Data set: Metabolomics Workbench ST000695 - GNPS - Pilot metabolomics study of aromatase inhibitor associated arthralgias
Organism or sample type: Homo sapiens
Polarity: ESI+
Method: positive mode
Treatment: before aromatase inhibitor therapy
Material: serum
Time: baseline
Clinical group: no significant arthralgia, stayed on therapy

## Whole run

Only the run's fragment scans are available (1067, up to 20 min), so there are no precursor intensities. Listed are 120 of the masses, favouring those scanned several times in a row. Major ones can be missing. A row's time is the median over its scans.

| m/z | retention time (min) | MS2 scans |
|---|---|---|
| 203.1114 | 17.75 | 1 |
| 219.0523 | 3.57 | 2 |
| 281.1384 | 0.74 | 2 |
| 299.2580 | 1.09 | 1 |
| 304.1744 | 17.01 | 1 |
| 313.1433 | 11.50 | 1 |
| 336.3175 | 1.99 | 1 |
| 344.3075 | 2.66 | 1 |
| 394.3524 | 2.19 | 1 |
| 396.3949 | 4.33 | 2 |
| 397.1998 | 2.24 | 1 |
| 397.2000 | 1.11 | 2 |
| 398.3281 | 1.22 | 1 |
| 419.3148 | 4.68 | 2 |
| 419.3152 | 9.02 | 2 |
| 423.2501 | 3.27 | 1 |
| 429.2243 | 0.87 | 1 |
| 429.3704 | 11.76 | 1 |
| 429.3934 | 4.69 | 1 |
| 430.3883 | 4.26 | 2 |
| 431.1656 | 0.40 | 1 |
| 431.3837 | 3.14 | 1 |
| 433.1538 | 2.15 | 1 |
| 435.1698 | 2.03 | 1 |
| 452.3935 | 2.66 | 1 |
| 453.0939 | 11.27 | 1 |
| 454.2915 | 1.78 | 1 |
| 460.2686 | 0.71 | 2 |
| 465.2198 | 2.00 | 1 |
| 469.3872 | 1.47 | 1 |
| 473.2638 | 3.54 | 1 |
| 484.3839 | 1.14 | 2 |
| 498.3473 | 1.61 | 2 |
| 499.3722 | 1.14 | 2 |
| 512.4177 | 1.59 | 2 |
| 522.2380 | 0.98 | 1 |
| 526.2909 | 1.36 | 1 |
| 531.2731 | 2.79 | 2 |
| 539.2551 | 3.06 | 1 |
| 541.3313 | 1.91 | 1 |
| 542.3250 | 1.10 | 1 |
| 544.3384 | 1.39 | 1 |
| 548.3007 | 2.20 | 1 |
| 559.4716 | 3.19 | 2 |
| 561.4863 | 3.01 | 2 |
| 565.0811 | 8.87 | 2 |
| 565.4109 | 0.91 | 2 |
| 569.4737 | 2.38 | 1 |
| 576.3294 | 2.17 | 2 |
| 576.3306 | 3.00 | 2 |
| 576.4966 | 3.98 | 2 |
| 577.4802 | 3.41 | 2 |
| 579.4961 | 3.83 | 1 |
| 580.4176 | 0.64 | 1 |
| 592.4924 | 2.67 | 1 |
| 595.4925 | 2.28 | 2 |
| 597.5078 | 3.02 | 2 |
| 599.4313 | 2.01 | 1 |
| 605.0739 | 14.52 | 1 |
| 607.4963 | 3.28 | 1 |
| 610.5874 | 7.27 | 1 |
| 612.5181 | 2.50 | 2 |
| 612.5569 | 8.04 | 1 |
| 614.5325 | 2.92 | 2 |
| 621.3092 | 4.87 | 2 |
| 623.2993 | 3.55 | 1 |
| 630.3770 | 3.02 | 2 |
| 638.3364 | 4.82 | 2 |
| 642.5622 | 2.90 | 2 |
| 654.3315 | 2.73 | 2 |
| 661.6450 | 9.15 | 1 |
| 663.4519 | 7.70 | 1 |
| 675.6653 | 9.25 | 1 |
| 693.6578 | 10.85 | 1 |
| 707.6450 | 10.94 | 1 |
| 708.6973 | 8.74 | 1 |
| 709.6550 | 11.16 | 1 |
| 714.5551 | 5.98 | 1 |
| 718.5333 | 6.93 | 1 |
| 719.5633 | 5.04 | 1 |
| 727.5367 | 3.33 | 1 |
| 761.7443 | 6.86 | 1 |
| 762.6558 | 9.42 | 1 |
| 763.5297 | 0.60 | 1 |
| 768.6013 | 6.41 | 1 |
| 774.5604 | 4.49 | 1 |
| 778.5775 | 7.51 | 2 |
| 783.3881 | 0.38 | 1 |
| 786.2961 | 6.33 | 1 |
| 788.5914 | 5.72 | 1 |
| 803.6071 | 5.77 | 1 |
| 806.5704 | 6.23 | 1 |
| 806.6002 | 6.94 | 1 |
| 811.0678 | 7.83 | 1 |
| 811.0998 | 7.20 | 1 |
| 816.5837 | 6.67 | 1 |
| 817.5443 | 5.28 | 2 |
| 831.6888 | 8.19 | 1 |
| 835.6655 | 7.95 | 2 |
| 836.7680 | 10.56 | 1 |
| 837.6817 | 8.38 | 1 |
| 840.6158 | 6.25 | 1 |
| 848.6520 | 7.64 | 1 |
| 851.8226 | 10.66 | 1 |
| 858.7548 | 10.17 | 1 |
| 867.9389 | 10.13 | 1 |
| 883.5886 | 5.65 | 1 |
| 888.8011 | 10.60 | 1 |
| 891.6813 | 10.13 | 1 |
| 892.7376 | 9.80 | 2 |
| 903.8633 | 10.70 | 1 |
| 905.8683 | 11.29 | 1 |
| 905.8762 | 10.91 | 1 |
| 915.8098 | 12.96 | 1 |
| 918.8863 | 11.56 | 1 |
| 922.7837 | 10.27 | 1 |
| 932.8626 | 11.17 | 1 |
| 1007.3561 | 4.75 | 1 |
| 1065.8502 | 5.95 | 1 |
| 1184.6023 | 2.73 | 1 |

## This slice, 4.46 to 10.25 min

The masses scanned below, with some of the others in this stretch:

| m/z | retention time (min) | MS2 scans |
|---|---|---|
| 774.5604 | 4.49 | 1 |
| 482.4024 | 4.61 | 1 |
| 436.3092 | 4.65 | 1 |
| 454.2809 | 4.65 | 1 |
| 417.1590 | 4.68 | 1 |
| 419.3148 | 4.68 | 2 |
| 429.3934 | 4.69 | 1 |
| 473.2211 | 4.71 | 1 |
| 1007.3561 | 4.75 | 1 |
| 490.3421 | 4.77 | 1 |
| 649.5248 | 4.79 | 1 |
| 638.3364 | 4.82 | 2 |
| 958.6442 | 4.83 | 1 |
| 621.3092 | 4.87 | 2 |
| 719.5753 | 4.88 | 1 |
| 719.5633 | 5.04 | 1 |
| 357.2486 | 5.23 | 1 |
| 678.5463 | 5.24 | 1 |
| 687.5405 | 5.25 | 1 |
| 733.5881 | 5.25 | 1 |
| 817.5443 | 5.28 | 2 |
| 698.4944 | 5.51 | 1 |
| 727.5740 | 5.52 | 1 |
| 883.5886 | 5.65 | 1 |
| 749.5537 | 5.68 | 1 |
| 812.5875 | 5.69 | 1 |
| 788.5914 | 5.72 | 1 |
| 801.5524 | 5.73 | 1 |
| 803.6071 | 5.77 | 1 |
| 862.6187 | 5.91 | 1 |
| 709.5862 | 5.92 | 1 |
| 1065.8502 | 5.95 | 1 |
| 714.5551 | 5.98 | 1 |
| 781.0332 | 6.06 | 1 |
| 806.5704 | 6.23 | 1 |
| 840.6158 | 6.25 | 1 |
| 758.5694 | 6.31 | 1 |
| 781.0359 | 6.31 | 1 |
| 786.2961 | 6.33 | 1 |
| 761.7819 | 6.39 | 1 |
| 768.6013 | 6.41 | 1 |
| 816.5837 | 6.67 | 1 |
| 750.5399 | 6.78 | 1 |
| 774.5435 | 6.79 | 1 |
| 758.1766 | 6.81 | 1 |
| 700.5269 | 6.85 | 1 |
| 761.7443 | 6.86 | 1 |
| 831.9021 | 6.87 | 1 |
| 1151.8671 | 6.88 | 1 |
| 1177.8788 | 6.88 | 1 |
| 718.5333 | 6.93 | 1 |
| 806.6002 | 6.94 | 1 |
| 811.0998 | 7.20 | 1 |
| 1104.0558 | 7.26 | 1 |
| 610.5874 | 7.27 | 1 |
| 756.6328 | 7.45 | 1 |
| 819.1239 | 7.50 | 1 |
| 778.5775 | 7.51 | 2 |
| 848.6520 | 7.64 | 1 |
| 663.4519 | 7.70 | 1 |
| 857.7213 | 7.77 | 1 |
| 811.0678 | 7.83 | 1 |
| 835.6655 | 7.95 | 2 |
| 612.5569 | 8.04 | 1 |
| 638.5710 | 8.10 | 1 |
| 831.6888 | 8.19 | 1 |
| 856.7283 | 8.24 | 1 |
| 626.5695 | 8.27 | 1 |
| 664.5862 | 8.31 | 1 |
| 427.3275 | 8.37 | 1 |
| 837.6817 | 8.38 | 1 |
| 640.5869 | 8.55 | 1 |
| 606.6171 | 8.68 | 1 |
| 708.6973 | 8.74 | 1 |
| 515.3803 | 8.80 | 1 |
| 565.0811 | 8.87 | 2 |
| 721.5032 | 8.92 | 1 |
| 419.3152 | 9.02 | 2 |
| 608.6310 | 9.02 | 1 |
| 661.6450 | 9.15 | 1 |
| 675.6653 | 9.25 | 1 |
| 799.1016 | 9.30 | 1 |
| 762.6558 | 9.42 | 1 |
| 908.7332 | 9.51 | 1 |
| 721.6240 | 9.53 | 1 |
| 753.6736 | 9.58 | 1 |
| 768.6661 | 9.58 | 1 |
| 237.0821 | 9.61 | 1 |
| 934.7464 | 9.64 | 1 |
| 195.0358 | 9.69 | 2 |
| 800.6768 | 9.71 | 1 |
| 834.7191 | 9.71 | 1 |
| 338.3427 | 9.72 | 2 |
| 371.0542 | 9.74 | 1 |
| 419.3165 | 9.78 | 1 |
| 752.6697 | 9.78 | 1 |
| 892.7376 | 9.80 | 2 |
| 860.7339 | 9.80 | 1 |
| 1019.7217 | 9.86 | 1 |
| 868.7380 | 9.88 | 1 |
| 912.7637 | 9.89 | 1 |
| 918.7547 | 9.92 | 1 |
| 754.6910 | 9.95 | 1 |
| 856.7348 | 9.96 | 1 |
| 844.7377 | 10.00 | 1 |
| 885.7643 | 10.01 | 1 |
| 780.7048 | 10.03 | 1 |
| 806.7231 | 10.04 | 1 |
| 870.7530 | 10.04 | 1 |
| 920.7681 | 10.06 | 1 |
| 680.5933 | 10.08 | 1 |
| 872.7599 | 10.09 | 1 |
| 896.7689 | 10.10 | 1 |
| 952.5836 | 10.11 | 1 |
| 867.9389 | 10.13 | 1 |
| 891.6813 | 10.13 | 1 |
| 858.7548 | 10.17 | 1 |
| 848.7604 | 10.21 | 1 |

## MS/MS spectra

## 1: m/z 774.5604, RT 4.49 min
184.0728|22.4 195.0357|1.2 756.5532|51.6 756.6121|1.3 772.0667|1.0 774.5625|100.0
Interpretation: Tentatively the lipid PC 34:2;O (C42H80NO9P, [M+H]+). A better scan would help confirm this. Confidence 0.69.
Annotated peaks: 184.0728 = C5H15NO4P+; 756.5532 = C42H79NO8P+; 774.5625 = C42H81NO9P+ precursor

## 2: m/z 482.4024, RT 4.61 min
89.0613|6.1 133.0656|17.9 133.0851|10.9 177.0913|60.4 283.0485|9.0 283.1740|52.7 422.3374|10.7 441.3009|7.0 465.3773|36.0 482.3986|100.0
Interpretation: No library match. Formula: undetermined. Mass differences fit NH3 to 465.3773.

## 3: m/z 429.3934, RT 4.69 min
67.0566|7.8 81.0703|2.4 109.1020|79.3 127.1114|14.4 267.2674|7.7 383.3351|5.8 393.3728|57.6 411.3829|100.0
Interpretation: C26H53O4+; most likely C26H52O4 as [M+H]+. No structure assigned. Confidence 1.00.
Annotated peaks: 109.1020 = C8H13+; 127.1114 = C8H15O+; 267.2674 = C18H35O+; 393.3728 = C26H49O2+; 411.3829 = C26H51O3+

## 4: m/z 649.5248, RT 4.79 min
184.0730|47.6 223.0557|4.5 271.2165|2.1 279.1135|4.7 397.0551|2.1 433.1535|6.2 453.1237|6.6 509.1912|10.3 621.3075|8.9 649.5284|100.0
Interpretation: [M+H]+ of SM 30:0;O2, C35H73N2O6P (rule-based lipid annotation).
Annotated peaks: 184.0730 = C5H15NO4P+; 271.2165 = C18H27N2+; 649.5284 = C35H74N2O6P+ precursor

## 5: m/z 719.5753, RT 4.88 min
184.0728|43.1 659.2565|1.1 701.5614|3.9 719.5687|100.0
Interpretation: C39H80N2O7P+; most likely C39H79N2O7P as [M+H]+. No structure assigned. Confidence 0.97.
Annotated peaks: 184.0728 = C5H15NO4P+; 701.5614 = C39H78N2O6P+; 719.5687 = C39H80N2O7P+ precursor

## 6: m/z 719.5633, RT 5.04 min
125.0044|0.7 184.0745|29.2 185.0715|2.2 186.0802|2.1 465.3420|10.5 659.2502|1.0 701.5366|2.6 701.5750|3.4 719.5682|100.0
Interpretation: C39H80N2O7P+; most likely C39H79N2O7P as [M+H]+. No structure assigned. Confidence 0.88.

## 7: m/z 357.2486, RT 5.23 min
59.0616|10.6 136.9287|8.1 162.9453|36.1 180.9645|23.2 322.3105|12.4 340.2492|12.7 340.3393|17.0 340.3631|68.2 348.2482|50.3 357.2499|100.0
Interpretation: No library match. Formula: undetermined. Small ions: 59.0616 C2H7N2+.

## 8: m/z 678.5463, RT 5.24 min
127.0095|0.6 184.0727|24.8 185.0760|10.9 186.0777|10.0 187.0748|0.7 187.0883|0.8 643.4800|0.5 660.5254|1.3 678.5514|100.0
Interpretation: [M+H]+ of PC O-29:0, C37H76NO7P (rule-based lipid annotation).
Annotated peaks: 184.0727 = C5H15NO4P+; 678.5514 = C37H77NO7P+ precursor

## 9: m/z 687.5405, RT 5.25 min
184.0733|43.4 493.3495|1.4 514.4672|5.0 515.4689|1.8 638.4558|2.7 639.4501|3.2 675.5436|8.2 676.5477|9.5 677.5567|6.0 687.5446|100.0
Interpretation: SM 33:2;O2, C38H75N2O6P, [M+H]+; sphingomyelin by its class-specific fragments.
Annotated peaks: 184.0733 = C5H15NO4P+; 687.5446 = C38H76N2O6P+ precursor

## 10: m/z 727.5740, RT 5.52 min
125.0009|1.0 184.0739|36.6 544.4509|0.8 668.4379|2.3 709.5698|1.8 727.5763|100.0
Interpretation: Fragments are those of a sphingomyelin. Mass fits SM 36:3;O2, C41H79N2O6P, as [M+H]+.
Annotated peaks: 184.0739 = C5H15NO4P+; 709.5698 = C41H78N2O5P+; 727.5763 = C41H80N2O6P+ precursor

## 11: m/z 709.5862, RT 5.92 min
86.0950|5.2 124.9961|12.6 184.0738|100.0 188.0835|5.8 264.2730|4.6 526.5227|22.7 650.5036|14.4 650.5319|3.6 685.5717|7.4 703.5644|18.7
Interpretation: C38H82N2O7P+; most likely C38H78NO7P as [M+NH4]+. No structure assigned. Confidence 0.72.
Annotated peaks: 184.0738 = C5H15NO4P+

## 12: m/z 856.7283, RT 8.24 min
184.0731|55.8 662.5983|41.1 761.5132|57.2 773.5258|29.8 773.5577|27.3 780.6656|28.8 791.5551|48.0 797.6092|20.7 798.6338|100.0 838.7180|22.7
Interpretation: Ion formula probably C49H99N3O6P+. Another ion of the same compound would help confirm this.

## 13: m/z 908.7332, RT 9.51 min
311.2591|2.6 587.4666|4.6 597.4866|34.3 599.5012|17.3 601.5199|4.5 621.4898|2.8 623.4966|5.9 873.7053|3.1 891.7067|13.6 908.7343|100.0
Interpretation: C57H98NO7+; most likely C57H94O7 as [M+NH4]+. No structure assigned. Confidence 0.97.
Annotated peaks: 311.2591 = C19H35O3+; 587.4666 = C37H63O5+; 597.4866 = C39H65O4+; 599.5012 = C39H67O4+; 601.5199 = C39H69O4+; 621.4898 = C41H65O4+; 891.7067 = C57H95O7+; 908.7343 = C57H98NO7+ precursor

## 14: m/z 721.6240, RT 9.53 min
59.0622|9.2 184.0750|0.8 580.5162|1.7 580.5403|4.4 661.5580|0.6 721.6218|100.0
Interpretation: Ion formula probably C47H81N2O3+. Another ion of the same compound would help confirm this.

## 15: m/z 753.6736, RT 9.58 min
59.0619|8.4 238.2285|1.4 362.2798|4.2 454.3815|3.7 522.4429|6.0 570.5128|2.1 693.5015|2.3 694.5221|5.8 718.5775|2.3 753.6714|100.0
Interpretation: Ion formula probably C45H89N2O6+. Another ion of the same compound would help confirm this.

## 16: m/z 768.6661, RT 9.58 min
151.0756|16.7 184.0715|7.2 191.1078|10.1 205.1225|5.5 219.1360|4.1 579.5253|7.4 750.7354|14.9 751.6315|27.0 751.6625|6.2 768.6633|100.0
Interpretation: Ion formula probably C53H86NO2+.

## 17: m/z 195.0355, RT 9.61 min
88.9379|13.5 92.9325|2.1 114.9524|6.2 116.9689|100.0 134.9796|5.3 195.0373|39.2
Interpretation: Likely inorganic or metal-containing ion. Confidence 0.80.

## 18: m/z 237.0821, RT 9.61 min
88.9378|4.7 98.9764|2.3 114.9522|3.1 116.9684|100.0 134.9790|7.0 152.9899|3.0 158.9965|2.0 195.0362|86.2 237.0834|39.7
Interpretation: Likely inorganic or metal-containing ion. Confidence 0.93.

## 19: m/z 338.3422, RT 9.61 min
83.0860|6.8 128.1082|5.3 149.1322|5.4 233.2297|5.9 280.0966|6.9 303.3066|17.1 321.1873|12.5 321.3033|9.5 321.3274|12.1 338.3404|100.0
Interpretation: Tentatively the lipid FA 22:1 amide (C22H43NO, [M+H]+).

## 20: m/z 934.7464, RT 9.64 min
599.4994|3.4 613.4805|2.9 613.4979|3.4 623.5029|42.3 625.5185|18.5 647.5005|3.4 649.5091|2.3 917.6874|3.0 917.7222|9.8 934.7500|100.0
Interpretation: C59H100NO7+; most likely C59H96O7 as [M+NH4]+. No structure assigned. Confidence 0.87. Class: Glycerolipids.
Annotated peaks: 599.4994 = C39H67O4+; 613.4805 = C39H65O5+; 613.4979 = C43H65O2+; 623.5029 = C41H67O4+; 625.5185 = C41H69O4+; 647.5005 = C43H67O4+; 917.7222 = C59H97O7+; 934.7500 = C59H100NO7+ precursor

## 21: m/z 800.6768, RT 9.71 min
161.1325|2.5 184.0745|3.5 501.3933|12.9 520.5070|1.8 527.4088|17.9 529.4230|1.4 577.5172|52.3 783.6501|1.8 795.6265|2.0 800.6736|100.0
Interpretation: Ion formula probably C50H90NO6+.
Annotated peaks: 161.1325 = C12H17+; 501.3933 = C32H53O4+; 527.4088 = C34H55O4+; 577.5172 = C37H69O4+; 800.6736 = C50H90NO6+ precursor

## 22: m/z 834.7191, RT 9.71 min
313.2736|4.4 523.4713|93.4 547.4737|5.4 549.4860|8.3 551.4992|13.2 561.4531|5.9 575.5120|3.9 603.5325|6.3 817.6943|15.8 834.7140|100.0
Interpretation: C51H96NO7+; most likely C51H92O7 as [M+NH4]+. No structure assigned. Confidence 0.81.
Annotated peaks: 313.2736 = C19H37O3+; 523.4713 = C33H63O4+; 547.4737 = C35H63O4+; 549.4860 = C35H65O4+; 561.4531 = C35H61O5+; 603.5325 = C39H71O4+; 817.6943 = C51H93O7+; 834.7140 = C51H96NO7+ precursor

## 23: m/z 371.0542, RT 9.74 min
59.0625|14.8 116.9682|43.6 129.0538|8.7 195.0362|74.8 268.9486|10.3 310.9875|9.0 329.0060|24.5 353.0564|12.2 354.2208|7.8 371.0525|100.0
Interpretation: Likely metal adduct ion. A better scan would help confirm this. Confidence 0.72.

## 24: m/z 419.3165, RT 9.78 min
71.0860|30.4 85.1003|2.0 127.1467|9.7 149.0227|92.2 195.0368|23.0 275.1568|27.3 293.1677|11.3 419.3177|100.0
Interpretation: Tentatively Diisononyl phthalate, CC(C)CCCCCCOC(=O)c1ccccc1C(=O)OCCCCCCC(C)C or a related isomer (C26H42O4, [M+H]+). A better scan would help confirm this. Confidence 0.53.
Annotated peaks: 71.0860 = C5H11+; 149.0227 = C8H5O3+; 419.3177 = C26H43O4+ precursor
Candidates for C26H42O4 [M+H]+, with the chance of each: Diisononyl phthalate, CC(C)CCCCCCOC(=O)c1ccccc1C(=O)OCCCCCCC(C)C: 27%; Octyl decyl phthalate, CCCCCCCCCCOC(=O)c1ccccc1C(=O)OCCCCCCCC: 6%; Dinonyl phthalate, CCCCCCCCCOC(=O)c1ccccc1C(=O)OCCCCCCCCC: 6%; 2-(15-methylheptadecoxycarbonyl)benzoic acid, CCC(C)CCCCCCCCCCCCCCOC(=O)c1ccccc1C(=O)O: 4%; 2-octadecoxycarbonylbenzoic acid, CCCCCCCCCCCCCCCCCCOC(=O)c1ccccc1C(=O)O: 4%; not listed: 53%

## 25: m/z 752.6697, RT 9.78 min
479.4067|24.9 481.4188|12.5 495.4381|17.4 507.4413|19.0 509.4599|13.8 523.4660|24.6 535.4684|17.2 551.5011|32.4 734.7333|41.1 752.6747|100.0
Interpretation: Ion formula probably C46H90NO6+. A better scan would help confirm this.

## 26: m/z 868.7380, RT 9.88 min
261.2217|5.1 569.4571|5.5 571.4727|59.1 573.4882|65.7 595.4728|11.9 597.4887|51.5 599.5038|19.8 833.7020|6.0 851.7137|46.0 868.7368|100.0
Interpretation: [M+NH4]+ of TG 52:6, C55H94O6 (rule-based lipid annotation). Only the total of carbons and double bonds is known.
Annotated peaks: 261.2217 = C18H29O+; 569.4571 = C37H61O4+; 571.4727 = C37H63O4+; 573.4882 = C37H65O4+; 595.4728 = C39H63O4+; 597.4887 = C39H65O4+; 599.5038 = C39H67O4+; 833.7020 = C55H93O5+; 851.7137 = C55H95O6+; 868.7368 = C55H98NO6+ precursor

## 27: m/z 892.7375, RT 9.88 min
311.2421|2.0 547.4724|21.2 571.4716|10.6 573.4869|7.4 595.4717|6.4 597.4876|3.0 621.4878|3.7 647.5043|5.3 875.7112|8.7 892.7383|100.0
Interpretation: Lipid: TG 54:8 (C57H94O6, [M+NH4]+).
Annotated peaks: 547.4724 = C35H63O4+; 571.4716 = C37H63O4+; 573.4869 = C37H65O4+; 595.4717 = C39H63O4+; 597.4876 = C39H65O4+; 621.4878 = C41H65O4+; 647.5043 = C43H67O4+; 875.7112 = C57H95O6+; 892.7383 = C57H98NO6+ precursor

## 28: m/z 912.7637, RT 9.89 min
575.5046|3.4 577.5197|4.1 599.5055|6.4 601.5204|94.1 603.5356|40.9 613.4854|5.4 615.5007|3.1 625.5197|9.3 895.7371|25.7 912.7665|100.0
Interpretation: Ion formula probably C57H102NO7+.
Annotated peaks: 577.5197 = C37H69O4+; 599.5055 = C39H67O4+; 601.5204 = C39H69O4+; 603.5356 = C39H71O4+; 613.4854 = C39H65O5+; 625.5197 = C41H69O4+; 895.7371 = C57H99O7+; 912.7665 = C57H102NO7+ precursor

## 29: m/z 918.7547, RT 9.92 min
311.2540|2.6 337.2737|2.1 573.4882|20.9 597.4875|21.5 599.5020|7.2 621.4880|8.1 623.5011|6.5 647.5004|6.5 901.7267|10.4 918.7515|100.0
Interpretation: [M+NH4]+ of TG 56:9, C59H96O6 (rule-based lipid annotation).
Annotated peaks: 337.2737 = C21H37O3+; 573.4882 = C37H65O4+; 597.4875 = C39H65O4+; 599.5020 = C39H67O4+; 621.4880 = C41H65O4+; 623.5011 = C41H67O4+; 647.5004 = C43H67O4+; 901.7267 = C59H97O6+; 918.7515 = C59H100NO6+ precursor

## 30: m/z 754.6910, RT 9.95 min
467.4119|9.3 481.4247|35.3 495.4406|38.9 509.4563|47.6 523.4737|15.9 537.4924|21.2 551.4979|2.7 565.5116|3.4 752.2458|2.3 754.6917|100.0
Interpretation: Lipid: TG 43:0 (C46H88O6, [M+NH4]+).
Annotated peaks: 467.4119 = C29H55O4+; 481.4247 = C30H57O4+; 495.4406 = C31H59O4+; 509.4563 = C32H61O4+; 523.4737 = C33H63O4+; 754.6917 = C46H92NO6+ precursor

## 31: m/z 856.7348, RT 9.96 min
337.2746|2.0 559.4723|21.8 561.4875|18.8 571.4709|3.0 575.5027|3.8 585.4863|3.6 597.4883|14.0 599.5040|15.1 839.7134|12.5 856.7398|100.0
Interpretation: triacylglycerol; TG 51:5; C54H94O6; [M+NH4]+.
Annotated peaks: 337.2746 = C21H37O3+; 559.4723 = C36H63O4+; 561.4875 = C36H65O4+; 571.4709 = C37H63O4+; 575.5027 = C37H67O4+; 585.4863 = C38H65O4+; 597.4883 = C39H65O4+; 599.5040 = C39H67O4+; 839.7134 = C54H95O6+; 856.7398 = C54H98NO6+ precursor

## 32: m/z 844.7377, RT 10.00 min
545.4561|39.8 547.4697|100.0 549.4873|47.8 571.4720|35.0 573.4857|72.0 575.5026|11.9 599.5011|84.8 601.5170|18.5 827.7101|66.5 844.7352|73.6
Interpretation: triacylglycerol; TG 50:4; C53H94O6; [M+NH4]+. Only the total of carbons and double bonds is known.
Annotated peaks: 545.4561 = C35H61O4+; 547.4697 = C35H63O4+; 549.4873 = C35H65O4+; 571.4720 = C37H63O4+; 573.4857 = C37H65O4+; 575.5026 = C37H67O4+; 599.5011 = C39H67O4+; 601.5170 = C39H69O4+; 827.7101 = C53H95O6+; 844.7352 = C53H98NO6+ precursor

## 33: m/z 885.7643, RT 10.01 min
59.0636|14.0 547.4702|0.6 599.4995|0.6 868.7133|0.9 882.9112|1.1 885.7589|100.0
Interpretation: Ion formula probably C55H101N2O6+. Another ion of the same compound would help confirm this.

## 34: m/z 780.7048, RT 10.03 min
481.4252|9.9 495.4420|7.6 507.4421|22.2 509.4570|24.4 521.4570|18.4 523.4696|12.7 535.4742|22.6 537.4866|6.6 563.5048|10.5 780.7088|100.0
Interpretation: [M+NH4]+ of TG 45:1, C48H90O6 (rule-based lipid annotation). Only the total of carbons and double bonds is known.
Annotated peaks: 481.4252 = C30H57O4+; 495.4420 = C31H59O4+; 507.4421 = C32H59O4+; 509.4570 = C32H61O4+; 521.4570 = C33H61O4+; 523.4696 = C33H63O4+; 535.4742 = C34H63O4+; 537.4866 = C34H65O4+; 563.5048 = C36H67O4+; 780.7088 = C48H94NO6+ precursor

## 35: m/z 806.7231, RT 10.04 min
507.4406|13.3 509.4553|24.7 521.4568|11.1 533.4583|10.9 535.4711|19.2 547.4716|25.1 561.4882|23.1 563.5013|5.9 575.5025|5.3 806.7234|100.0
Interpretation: [M+NH4]+ of TG 47:2, C50H92O6 (rule-based lipid annotation).
Annotated peaks: 507.4406 = C32H59O4+; 509.4553 = C32H61O4+; 521.4568 = C33H61O4+; 533.4583 = C34H61O4+; 535.4711 = C34H63O4+; 547.4716 = C35H63O4+; 561.4882 = C36H65O4+; 563.5013 = C36H67O4+; 575.5025 = C37H67O4+; 806.7234 = C50H96NO6+ precursor

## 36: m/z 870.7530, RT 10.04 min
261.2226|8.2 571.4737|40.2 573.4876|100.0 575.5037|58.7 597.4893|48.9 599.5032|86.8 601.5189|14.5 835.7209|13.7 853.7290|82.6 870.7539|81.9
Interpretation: Level 3: TG 52:5 | C55H96O6 | [M+NH4]+.
Annotated peaks: 261.2226 = C18H29O+; 571.4737 = C37H63O4+; 573.4876 = C37H65O4+; 575.5037 = C37H67O4+; 597.4893 = C39H65O4+; 599.5032 = C39H67O4+; 601.5189 = C39H69O4+; 835.7209 = C55H95O5+; 853.7290 = C55H97O6+; 870.7539 = C55H100NO6+ precursor

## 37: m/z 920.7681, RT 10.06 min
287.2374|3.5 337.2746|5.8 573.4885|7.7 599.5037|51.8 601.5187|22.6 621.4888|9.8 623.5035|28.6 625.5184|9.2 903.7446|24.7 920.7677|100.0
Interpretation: triacylglycerol; TG 56:8; C59H98O6; [M+NH4]+.
Annotated peaks: 287.2374 = C20H31O+; 337.2746 = C21H37O3+; 573.4885 = C37H65O4+; 599.5037 = C39H67O4+; 601.5187 = C39H69O4+; 621.4888 = C41H65O4+; 623.5035 = C41H67O4+; 625.5184 = C41H69O4+; 903.7446 = C59H99O6+; 920.7677 = C59H102NO6+ precursor

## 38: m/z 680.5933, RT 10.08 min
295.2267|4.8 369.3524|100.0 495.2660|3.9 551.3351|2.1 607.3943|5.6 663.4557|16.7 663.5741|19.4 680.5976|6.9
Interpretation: C45H78NO3+; most likely C45H74O3 as [M+NH4]+. No structure assigned. Confidence 1.00.
Annotated peaks: 295.2267 = C18H31O3+; 369.3524 = C27H45+; 663.5741 = C45H75O3+; 680.5976 = C45H78NO3+ precursor

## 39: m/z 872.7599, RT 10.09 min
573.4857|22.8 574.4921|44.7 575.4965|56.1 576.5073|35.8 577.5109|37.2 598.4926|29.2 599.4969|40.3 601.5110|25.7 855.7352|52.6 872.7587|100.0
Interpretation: The ion is C55H100NO6+. The selected precursor is its M+2 isotope peak. Confidence 0.96.

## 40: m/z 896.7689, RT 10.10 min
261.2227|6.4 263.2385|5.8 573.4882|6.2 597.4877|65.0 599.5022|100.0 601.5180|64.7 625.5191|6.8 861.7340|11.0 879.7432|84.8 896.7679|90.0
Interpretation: triacylglycerol; TG 54:6; C57H98O6; [M+NH4]+.
Annotated peaks: 261.2227 = C18H29O+; 263.2385 = C18H31O+; 573.4882 = C37H65O4+; 597.4877 = C39H65O4+; 599.5022 = C39H67O4+; 601.5180 = C39H69O4+; 625.5191 = C41H69O4+; 861.7340 = C57H97O5+; 879.7432 = C57H99O6+; 896.7679 = C57H102NO6+ precursor

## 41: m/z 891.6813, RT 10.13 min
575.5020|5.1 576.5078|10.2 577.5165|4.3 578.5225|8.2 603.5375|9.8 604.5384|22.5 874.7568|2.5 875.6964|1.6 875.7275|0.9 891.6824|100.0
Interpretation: Ion formula probably C55H96KO6+.
Annotated peaks: 575.5020 = C37H67O4+; 577.5165 = C37H69O4+; 578.5225 = C39H71K+•; 603.5375 = C39H71O4+; 891.6824 = C55H96KO6+ precursor

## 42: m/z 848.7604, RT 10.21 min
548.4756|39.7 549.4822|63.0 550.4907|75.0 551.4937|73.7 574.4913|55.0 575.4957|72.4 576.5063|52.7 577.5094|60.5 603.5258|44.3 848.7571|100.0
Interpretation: The ion is C53H100NO6+. The selected precursor is its M+2 isotope peak.

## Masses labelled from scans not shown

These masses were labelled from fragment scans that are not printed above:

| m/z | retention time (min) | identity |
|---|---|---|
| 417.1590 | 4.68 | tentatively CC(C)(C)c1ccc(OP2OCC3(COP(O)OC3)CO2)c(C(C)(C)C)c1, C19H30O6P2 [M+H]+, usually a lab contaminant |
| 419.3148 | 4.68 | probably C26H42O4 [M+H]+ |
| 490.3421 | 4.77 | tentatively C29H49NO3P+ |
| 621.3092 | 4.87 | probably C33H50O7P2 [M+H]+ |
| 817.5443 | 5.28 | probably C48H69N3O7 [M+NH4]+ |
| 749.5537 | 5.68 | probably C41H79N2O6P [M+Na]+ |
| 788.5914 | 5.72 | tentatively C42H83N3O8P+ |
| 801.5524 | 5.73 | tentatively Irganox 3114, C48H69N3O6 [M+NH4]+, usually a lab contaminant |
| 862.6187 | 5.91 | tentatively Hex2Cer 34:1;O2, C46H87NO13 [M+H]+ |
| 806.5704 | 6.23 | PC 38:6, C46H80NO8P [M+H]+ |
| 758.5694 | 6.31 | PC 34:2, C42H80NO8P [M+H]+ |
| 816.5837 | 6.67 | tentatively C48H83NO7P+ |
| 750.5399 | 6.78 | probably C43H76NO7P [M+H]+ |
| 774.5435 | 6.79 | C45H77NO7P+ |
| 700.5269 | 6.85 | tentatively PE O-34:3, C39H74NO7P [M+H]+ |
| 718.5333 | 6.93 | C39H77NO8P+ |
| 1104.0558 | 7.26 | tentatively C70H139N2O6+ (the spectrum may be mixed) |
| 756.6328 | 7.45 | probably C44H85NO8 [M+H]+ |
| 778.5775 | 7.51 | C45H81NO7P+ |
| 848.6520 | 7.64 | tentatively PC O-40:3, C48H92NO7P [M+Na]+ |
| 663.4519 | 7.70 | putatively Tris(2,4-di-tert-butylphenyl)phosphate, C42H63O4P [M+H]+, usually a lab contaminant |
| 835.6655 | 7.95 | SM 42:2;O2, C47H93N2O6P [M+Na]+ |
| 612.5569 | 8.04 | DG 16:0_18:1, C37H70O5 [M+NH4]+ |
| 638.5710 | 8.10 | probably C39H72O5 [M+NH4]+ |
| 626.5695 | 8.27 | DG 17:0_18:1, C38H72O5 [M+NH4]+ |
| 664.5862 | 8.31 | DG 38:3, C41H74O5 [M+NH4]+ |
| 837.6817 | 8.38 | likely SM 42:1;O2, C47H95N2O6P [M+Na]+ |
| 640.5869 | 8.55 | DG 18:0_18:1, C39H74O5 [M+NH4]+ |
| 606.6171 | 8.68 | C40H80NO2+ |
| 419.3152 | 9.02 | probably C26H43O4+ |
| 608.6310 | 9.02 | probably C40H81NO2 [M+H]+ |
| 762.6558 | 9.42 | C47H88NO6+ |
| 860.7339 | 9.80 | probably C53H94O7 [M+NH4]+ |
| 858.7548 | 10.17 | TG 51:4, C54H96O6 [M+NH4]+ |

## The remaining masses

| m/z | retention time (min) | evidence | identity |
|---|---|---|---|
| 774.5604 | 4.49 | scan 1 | tentatively PC 34:2;O, C42H80NO9P [M+H]+ |
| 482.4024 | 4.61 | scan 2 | not assigned |
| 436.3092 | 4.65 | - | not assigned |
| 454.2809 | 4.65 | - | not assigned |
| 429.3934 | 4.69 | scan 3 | probably C26H52O4 [M+H]+ |
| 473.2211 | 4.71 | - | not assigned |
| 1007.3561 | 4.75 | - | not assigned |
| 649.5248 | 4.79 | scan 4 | SM 30:0;O2, C35H73N2O6P [M+H]+ |
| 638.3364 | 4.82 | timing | probably [M+NH4]+ of the molecule that gives 621.3092 (C33H50O7P2) |
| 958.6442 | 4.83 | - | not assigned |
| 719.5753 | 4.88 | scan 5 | probably C39H79N2O7P [M+H]+ |
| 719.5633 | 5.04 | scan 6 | probably C39H79N2O7P [M+H]+ |
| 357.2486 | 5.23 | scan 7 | not assigned |
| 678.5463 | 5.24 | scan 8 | PC O-29:0, C37H76NO7P [M+H]+ |
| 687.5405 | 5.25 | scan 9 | SM 33:2;O2, C38H75N2O6P [M+H]+ |
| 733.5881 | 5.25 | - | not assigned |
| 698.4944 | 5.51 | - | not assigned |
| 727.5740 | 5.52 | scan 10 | SM 36:3;O2, C41H79N2O6P [M+H]+ |
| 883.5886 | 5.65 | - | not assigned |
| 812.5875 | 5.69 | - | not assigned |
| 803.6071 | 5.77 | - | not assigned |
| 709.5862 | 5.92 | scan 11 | probably C38H78NO7P [M+NH4]+ |
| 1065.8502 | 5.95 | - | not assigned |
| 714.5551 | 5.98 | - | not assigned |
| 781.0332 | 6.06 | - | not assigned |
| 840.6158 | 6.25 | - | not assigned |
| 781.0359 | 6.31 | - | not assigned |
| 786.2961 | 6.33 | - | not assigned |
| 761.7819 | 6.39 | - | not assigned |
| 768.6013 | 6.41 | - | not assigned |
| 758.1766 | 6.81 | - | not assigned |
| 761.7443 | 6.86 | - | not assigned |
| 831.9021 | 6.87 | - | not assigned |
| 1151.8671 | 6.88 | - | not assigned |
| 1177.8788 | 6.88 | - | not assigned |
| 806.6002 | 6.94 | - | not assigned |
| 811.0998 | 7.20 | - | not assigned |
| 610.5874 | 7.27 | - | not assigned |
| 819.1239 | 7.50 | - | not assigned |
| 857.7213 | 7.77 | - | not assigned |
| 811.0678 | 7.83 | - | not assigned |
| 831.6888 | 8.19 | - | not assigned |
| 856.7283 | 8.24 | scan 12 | tentatively C49H99N3O6P+ |
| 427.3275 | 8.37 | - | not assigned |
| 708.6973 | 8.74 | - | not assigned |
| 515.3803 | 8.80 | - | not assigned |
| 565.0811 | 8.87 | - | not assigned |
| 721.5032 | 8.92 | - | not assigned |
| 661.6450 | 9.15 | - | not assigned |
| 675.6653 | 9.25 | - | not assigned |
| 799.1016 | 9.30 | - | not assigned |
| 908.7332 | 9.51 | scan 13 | probably C57H94O7 [M+NH4]+ |
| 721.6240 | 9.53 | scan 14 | tentatively C47H81N2O3+ |
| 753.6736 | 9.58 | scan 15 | tentatively C45H89N2O6+ |
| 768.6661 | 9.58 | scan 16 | tentatively C53H86NO2+ |
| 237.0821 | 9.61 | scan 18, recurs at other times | probably an inorganic or metal-containing ion (perhaps background, or a peak's tail) |
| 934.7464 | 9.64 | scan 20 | probably C59H96O7 [M+NH4]+ |
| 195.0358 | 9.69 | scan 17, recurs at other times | probably an inorganic or metal-containing ion (perhaps background, or a peak's tail) |
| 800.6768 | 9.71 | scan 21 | tentatively C50H90NO6+ |
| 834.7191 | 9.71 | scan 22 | probably C51H92O7 [M+NH4]+ |
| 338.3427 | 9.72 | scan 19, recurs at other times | tentatively FA 22:1 amide, C22H43NO [M+H]+, usually a lab contaminant (perhaps background, or a peak's tail) |
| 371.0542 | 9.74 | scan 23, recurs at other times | probably a metal adduct ion (perhaps background, or a peak's tail) |
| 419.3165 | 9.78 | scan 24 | tentatively Diisononyl phthalate or an isomer, C26H42O4 [M+H]+, usually a lab contaminant |
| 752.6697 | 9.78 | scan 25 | tentatively C46H90NO6+ |
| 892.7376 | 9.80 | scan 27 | TG 54:8, C57H94O6 [M+NH4]+ |
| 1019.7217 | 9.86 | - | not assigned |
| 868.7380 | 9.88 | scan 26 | TG 52:6, C55H94O6 [M+NH4]+ |
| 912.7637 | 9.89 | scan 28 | tentatively C57H102NO7+ |
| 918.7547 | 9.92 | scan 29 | TG 56:9, C59H96O6 [M+NH4]+ |
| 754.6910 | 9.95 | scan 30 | TG 43:0, C46H88O6 [M+NH4]+ |
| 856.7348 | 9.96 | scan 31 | TG 51:5, C54H94O6 [M+NH4]+ |
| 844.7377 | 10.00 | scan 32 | TG 50:4, C53H94O6 [M+NH4]+ |
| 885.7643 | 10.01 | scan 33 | tentatively C55H101N2O6+ |
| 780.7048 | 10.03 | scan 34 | TG 45:1, C48H90O6 [M+NH4]+ |
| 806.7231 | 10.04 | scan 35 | TG 47:2, C50H92O6 [M+NH4]+ |
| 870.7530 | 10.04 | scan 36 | TG 52:5, C55H96O6 [M+NH4]+ |
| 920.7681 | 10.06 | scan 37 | TG 56:8, C59H98O6 [M+NH4]+ |
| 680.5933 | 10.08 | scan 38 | probably C45H74O3 [M+NH4]+ |
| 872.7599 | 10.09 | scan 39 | perhaps an isotope peak of C55H100NO6+ |
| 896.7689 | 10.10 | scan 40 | TG 54:6, C57H98O6 [M+NH4]+ |
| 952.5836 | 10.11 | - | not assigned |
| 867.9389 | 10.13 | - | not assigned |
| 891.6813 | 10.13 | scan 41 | tentatively C55H96KO6+ |
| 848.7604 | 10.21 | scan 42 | perhaps an isotope peak of C53H100NO6+ |

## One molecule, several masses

- At 4.87 min, 2 masses probably come from one molecule, C33H50O7P2: 621.3092 [M+H]+ and 638.3364 [M+NH4]+.